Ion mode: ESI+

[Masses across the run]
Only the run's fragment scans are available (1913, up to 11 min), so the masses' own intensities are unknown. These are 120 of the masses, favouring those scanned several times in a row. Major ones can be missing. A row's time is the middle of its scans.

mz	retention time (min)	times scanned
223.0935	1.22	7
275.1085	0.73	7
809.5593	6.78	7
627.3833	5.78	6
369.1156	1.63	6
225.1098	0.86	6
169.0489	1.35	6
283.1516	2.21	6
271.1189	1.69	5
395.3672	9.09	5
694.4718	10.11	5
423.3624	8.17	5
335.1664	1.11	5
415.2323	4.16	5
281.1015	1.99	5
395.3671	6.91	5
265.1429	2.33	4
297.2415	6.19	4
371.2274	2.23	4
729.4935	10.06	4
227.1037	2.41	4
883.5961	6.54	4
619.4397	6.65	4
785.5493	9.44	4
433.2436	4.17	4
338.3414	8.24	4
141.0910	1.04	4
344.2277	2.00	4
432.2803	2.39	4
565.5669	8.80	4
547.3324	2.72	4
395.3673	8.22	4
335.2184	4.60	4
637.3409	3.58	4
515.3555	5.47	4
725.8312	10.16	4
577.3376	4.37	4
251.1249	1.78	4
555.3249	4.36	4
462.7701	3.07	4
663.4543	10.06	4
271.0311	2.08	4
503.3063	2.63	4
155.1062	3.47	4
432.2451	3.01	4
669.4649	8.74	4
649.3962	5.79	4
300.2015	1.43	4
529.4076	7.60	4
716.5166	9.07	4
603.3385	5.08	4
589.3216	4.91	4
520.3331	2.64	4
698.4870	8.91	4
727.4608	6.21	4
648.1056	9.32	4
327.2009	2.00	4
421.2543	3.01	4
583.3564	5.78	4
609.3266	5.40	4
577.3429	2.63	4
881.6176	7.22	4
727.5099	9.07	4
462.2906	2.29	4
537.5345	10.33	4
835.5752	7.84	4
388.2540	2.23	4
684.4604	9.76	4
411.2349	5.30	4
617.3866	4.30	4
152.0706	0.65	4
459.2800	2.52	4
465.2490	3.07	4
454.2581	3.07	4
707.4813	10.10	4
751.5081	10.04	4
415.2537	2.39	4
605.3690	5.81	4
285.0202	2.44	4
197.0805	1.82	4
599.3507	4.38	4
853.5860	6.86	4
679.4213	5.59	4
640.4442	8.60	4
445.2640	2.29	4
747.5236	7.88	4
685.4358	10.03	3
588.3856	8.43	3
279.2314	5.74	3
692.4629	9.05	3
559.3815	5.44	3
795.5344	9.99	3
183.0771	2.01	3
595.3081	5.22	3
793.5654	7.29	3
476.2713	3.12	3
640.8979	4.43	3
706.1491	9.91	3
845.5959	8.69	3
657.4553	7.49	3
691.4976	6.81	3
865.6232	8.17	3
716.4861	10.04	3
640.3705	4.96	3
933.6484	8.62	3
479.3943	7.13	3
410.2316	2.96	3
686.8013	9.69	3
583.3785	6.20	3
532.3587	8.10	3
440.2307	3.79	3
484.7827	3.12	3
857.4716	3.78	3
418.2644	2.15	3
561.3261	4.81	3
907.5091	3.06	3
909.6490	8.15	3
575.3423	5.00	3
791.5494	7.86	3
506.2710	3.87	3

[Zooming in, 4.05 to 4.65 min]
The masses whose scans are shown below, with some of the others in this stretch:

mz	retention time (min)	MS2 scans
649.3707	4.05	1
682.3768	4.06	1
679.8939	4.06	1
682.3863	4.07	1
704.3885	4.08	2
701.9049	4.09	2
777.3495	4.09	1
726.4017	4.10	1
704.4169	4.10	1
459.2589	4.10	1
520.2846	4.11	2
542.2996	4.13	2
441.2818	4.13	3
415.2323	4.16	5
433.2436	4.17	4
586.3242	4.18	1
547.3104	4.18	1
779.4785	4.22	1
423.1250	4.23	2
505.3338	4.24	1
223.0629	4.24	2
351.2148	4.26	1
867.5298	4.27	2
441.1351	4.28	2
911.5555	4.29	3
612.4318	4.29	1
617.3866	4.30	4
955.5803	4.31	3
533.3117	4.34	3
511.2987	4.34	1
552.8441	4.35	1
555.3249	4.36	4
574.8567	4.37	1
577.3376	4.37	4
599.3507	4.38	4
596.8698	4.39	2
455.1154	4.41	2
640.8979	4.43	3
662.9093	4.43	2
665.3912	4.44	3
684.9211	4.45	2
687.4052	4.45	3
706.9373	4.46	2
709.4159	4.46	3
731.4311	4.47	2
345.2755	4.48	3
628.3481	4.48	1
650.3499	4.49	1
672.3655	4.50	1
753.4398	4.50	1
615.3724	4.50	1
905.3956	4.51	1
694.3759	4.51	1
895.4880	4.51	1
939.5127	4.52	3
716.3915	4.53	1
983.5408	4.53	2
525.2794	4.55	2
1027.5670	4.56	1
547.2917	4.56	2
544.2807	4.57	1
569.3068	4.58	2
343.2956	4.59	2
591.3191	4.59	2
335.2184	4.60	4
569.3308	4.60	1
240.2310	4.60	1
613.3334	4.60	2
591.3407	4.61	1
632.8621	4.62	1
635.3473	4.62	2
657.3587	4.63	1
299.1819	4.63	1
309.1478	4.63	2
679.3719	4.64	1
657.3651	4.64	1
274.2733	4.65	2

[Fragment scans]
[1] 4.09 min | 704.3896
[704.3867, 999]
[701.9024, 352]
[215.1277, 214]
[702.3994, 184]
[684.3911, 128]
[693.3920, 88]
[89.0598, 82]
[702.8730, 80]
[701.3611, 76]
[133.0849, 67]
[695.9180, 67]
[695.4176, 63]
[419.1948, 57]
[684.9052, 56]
By mass alone: 89.0598 C4H9O2+. Commonly read as 89.0598 (polyethylene glycol unit), though other structures fit.

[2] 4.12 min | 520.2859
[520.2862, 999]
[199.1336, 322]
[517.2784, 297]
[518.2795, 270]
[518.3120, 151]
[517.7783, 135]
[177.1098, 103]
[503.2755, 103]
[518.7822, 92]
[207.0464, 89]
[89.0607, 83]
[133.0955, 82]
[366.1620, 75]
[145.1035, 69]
No confident match or formula.

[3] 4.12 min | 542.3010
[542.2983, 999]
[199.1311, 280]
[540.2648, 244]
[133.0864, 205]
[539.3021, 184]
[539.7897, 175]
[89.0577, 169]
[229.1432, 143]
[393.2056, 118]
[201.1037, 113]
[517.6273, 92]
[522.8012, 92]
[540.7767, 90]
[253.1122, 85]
By mass alone: 133.0864 C6H13O3+. Commonly read as 133.0864 (polyethylene glycol unit), though other structures fit.

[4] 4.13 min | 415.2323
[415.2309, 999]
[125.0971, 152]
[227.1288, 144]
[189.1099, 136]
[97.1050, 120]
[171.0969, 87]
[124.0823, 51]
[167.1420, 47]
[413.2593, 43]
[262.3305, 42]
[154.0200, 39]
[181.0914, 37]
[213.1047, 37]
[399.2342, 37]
Ion formula probably C21H35O8+. This scan alone may not settle the call.

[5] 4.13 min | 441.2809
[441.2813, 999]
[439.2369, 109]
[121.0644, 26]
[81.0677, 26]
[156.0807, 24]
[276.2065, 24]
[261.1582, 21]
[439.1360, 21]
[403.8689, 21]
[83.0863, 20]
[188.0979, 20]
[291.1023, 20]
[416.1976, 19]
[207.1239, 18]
By mass alone: 156.0807 C11H10N+, 121.0644 C8H9O+.

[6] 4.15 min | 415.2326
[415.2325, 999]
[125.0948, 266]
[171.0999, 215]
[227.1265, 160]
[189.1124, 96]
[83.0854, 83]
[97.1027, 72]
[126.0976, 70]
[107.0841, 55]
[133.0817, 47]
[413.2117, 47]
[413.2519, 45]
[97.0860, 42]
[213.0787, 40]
Ion formula probably C21H35O8+. This scan alone may not settle the call.

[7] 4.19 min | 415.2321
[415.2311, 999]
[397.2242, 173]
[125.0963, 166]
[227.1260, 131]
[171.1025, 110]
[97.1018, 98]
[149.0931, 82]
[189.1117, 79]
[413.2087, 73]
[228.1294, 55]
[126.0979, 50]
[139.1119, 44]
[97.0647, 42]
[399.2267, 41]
Ion formula probably C21H35O8+. Another ion of the same compound would help confirm this.

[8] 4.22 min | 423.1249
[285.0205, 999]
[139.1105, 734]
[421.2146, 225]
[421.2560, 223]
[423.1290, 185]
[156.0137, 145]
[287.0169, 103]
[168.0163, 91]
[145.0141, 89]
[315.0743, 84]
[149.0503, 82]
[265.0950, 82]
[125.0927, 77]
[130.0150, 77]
Ion formula probably C19H24ClN4O3S+.
Peak formulas, by exact mass: 423.1290 precursor; 287.0169 C15H10ClNOS+•; 285.0205 C10H10ClN4O2S+; 168.0163 C3H7ClN3O3+
Ranked candidates for C19H23ClN4O3S [M+H]+: O=C(CCC1CCCCC1)Nc1ccc(S(=O)(=O)Nc2ccc(Cl)nn2)cc1 15%; something else 85%

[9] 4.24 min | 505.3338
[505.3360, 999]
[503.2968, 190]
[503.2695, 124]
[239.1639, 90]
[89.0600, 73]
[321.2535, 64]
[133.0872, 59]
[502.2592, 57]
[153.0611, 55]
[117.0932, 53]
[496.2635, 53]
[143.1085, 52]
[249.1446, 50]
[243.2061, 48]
Ion formula C24H50NaO9+; adduct and structure open. Another ion of the same compound would help confirm this.

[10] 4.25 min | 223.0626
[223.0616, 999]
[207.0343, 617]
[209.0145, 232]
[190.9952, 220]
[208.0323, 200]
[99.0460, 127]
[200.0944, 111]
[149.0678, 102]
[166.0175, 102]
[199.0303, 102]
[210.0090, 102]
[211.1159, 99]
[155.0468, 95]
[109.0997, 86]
Reads as siloxane background ion. This scan alone may not settle the call.

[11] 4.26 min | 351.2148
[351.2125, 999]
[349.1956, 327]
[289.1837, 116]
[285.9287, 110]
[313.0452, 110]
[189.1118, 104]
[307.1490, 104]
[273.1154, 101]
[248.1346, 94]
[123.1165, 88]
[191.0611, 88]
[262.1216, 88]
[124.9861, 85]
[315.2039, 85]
By mass alone: 123.1165 C9H15+.

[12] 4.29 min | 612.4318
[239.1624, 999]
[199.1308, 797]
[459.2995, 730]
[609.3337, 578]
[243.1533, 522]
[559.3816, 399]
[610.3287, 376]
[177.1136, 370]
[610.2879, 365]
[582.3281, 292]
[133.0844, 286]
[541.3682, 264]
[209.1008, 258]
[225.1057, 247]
Ion formula probably C30H62NO11+. Another ion of the same compound would help confirm this. Much of the strong signal is not assigned to this ion.

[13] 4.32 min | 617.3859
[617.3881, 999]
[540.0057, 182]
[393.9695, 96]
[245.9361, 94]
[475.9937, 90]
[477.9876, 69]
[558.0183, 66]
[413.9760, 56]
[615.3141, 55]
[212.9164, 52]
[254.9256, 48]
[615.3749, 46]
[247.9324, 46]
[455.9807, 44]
Ion formula probably C30H58NaO11+. This scan alone may not settle the call.

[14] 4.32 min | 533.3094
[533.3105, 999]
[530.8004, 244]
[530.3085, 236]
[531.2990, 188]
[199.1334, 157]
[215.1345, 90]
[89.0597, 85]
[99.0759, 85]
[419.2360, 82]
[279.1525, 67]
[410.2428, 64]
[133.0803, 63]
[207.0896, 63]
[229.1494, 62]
Ion formula probably C30H45O8+. This scan alone may not settle the call.

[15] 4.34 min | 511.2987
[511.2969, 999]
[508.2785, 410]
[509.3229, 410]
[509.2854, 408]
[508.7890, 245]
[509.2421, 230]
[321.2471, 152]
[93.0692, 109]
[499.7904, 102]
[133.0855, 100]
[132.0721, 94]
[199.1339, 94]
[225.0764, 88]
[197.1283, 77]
By mass alone: 133.0855 C6H13O3+, 93.0692 C7H9+. Commonly read as 133.0855 (polyethylene glycol unit), though other structures fit.

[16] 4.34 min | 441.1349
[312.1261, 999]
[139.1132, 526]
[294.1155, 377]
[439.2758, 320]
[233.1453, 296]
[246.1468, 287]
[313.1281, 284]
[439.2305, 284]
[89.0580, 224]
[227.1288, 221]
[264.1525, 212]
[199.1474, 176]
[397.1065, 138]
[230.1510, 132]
No annotation.

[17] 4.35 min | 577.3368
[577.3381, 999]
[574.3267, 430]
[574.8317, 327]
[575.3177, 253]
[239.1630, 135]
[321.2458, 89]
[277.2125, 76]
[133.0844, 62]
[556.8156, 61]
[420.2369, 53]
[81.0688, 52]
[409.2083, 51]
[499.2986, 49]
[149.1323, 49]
Ion formula probably C32H49O9+. This scan alone may not settle the call.

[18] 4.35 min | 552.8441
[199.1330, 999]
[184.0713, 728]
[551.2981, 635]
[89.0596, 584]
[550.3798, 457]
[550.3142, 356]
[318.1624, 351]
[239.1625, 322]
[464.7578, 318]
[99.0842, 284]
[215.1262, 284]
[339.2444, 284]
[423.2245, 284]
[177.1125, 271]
By mass alone: 89.0596 C4H9O2+. Commonly read as 89.0596 (polyethylene glycol unit), though other structures fit.

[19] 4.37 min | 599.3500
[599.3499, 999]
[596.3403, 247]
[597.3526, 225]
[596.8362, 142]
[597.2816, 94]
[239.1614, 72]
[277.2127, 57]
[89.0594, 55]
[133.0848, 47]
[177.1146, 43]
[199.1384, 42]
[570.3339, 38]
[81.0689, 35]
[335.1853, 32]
By mass alone: 89.0594 C4H9O2+. Commonly read as 89.0594 (polyethylene glycol unit), though other structures fit.

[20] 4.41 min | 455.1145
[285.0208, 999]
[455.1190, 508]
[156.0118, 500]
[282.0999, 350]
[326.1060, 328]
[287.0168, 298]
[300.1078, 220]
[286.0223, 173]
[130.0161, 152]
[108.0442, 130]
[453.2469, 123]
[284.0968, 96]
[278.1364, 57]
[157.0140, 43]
Ranked ion formulas (unconfirmed): C16H27N2O9S2+, score 0.57. Under C16H27N2O9S2+: fragment formulas: 326.1060 C15H20NO5S+, 287.0168 C6H11N2O9S+, 285.0208 C7H13N2O6S2+, 282.0999 C10H20NO6S+, 156.0118 C6H6NO2S+, 108.0442 C6H6NO+.

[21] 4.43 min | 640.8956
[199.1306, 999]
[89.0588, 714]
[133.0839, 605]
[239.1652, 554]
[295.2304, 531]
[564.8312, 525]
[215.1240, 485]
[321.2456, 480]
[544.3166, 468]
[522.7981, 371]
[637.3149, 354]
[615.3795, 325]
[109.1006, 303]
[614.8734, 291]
By mass alone: 109.1006 C8H13+.

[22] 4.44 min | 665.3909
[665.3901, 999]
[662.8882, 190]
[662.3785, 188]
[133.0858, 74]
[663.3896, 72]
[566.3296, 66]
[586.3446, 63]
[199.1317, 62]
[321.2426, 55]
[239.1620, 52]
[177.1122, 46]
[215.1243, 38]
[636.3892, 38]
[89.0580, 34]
By mass alone: 133.0858 C6H13O3+. Commonly read as 133.0858 (polyethylene glycol unit), though other structures fit.

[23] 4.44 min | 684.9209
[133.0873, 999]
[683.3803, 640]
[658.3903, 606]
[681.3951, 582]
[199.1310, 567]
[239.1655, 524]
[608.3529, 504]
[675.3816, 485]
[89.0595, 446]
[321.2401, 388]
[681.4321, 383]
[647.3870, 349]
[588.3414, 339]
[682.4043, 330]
By mass alone: 89.0595 C4H9O2+. Commonly read as 89.0595 (polyethylene glycol unit), though other structures fit.

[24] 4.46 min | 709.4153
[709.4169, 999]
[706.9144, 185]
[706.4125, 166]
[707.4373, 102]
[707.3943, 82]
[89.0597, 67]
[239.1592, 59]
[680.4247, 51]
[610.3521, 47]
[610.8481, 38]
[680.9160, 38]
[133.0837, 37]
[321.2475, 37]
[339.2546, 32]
By mass alone: 89.0597 C4H9O2+. Commonly read as 89.0597 (polyethylene glycol unit), though other structures fit.

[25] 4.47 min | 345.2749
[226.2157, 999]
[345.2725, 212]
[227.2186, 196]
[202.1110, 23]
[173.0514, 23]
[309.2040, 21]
Ion formula probably C18H37N2O4+. This scan alone may not settle the call.
Peak formulas, by exact mass: 345.2725 precursor; 226.2157 C14H28NO+
Ranked candidates for C18H36N2O4 [M+H]+: CCCCCCCCCCCC(=O)NCCN(CCO)CC(=O)O 30%; something else 70%

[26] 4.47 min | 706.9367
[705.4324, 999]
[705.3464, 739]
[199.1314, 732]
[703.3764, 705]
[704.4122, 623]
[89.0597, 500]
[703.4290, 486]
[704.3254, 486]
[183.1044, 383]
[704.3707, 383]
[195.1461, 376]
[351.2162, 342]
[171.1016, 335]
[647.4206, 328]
By mass alone: 171.1016 C9H15O3+, 89.0597 C4H9O2+. Commonly read as 89.0597 (polyethylene glycol unit), though other structures fit.

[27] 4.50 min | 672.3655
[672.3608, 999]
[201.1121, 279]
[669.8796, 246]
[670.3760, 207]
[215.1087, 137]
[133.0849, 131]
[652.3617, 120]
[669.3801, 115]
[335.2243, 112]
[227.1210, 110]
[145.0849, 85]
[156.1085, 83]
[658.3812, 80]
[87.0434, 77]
By mass alone: 87.0434 C4H7O2+.

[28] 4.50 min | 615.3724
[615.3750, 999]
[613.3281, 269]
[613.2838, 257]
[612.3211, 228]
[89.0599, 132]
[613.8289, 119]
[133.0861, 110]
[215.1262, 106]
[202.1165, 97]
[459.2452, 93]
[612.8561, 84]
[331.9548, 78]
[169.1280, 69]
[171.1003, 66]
By mass alone: 133.0861 C6H13O3+, 89.0599 C4H9O2+. Commonly read as 133.0861 (polyethylene glycol unit), 89.0599 (polyethylene glycol unit), though other structures fit.

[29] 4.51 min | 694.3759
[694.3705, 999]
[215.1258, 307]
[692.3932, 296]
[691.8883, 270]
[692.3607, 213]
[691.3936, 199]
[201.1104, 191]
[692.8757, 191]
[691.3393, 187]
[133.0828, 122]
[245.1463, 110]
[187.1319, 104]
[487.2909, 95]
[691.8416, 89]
Not annotated.

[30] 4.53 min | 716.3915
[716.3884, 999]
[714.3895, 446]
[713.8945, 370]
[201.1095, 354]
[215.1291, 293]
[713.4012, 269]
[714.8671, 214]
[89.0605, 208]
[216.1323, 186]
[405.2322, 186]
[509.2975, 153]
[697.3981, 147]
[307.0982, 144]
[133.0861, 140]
By mass alone: 133.0861 C6H13O3+. Commonly read as 133.0861 (polyethylene glycol unit), though other structures fit.

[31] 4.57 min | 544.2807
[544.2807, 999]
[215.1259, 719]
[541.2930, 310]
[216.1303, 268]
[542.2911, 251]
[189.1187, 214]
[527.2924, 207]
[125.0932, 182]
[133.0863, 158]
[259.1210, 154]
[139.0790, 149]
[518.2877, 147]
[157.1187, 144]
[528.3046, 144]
By mass alone: 133.0863 C6H13O3+. Commonly read as 133.0863 (polyethylene glycol unit), though other structures fit.

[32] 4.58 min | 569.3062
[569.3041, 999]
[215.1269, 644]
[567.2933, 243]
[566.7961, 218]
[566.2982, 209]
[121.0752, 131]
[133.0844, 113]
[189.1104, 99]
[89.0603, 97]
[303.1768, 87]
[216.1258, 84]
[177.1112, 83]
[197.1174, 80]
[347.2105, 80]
By mass alone: 121.0752 C7H9N2+, 89.0603 C4H9O2+. Commonly read as 89.0603 (polyethylene glycol unit), though other structures fit.

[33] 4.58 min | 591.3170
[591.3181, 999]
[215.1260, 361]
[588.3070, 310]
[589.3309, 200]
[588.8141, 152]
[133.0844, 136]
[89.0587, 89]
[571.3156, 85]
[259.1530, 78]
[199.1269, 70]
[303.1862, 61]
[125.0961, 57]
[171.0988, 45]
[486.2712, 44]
By mass alone: 125.0961 C8H13O+.

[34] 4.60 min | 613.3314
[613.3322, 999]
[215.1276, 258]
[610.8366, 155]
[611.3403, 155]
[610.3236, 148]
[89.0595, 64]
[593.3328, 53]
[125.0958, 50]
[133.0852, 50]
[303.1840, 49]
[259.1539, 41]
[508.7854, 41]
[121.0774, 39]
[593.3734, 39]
By mass alone: 125.0958 C8H13O+, 89.0595 C4H9O2+. Commonly read as 89.0595 (polyethylene glycol unit), though other structures fit.

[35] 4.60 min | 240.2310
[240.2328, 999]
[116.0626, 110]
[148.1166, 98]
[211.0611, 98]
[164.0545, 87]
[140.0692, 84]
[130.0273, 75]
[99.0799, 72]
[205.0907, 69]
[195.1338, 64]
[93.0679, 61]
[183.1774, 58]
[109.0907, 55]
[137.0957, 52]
Ion formula probably C15H30NO+. Possibly formed in the source.

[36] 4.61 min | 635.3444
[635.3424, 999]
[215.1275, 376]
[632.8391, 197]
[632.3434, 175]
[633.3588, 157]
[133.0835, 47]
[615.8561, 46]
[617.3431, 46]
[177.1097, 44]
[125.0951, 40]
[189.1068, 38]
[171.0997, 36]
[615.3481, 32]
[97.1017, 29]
By mass alone: 97.1017 C7H13+.

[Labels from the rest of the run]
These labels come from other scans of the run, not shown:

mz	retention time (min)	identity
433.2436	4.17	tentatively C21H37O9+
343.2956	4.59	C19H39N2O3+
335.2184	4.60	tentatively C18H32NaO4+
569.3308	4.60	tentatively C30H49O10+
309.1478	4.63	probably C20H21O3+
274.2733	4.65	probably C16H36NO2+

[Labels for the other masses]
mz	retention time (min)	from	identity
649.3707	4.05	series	probably an ethoxylated polymer, one of a series 44.026 Da apart in neutral mass
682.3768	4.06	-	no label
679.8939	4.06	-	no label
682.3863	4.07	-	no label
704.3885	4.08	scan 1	no label
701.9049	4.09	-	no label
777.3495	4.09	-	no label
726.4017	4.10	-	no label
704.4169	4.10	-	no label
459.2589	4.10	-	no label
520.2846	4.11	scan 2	no label
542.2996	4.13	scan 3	no label
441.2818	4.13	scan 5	no label
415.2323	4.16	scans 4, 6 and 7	tentatively C21H35O8+
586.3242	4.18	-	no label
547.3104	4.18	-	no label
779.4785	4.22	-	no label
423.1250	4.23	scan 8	tentatively C19H24ClN4O3S+
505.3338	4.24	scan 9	probably C24H50NaO9+
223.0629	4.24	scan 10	probably a siloxane background ion
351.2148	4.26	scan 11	no label
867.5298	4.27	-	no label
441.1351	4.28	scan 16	no label
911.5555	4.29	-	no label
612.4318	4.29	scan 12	tentatively C30H62NO11+ (the spectrum may be mixed)
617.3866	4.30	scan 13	tentatively C30H58NaO11+
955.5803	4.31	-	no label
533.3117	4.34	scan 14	tentatively C30H45O8+, in a PEG-type series, so probably a contaminant
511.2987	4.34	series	probably an ethoxylated polymer, one of a series 44.026 Da apart in neutral mass
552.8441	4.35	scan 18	no label
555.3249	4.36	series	probably an ethoxylated polymer, one of a series 44.026 Da apart in neutral mass
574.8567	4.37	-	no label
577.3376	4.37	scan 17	tentatively C32H49O9+, in a PEG-type series, so probably a contaminant
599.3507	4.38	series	probably an ethoxylated polymer, one of a series 44.026 Da apart in neutral mass
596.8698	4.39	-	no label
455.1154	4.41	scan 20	no label
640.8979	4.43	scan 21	no label
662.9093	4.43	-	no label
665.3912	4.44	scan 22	no label
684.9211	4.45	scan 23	no label
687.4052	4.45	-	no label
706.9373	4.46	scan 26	no label
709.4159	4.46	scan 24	no label
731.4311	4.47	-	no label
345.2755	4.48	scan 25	tentatively C18H37N2O4+
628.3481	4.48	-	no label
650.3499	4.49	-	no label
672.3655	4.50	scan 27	no label
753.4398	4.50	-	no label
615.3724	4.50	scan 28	no label
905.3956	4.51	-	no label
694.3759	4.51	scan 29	no label
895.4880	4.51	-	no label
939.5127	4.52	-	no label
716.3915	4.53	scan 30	no label
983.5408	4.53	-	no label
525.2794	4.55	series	probably an ethoxylated polymer, one of a series 44.026 Da apart in neutral mass
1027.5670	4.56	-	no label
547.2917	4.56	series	probably an ethoxylated polymer, one of a series 44.026 Da apart in neutral mass
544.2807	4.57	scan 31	no label
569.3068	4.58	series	probably an ethoxylated polymer, one of a series 44.026 Da apart in neutral mass
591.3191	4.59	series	probably an ethoxylated polymer, one of a series 44.026 Da apart in neutral mass
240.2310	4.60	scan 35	tentatively C15H30NO+
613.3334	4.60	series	probably an ethoxylated polymer, one of a series 44.026 Da apart in neutral mass
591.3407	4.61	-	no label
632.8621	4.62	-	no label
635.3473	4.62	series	probably an ethoxylated polymer, one of a series 44.026 Da apart in neutral mass
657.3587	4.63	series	probably an ethoxylated polymer, one of a series 44.026 Da apart in neutral mass
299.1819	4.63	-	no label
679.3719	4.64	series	probably an ethoxylated polymer, one of a series 44.026 Da apart in neutral mass
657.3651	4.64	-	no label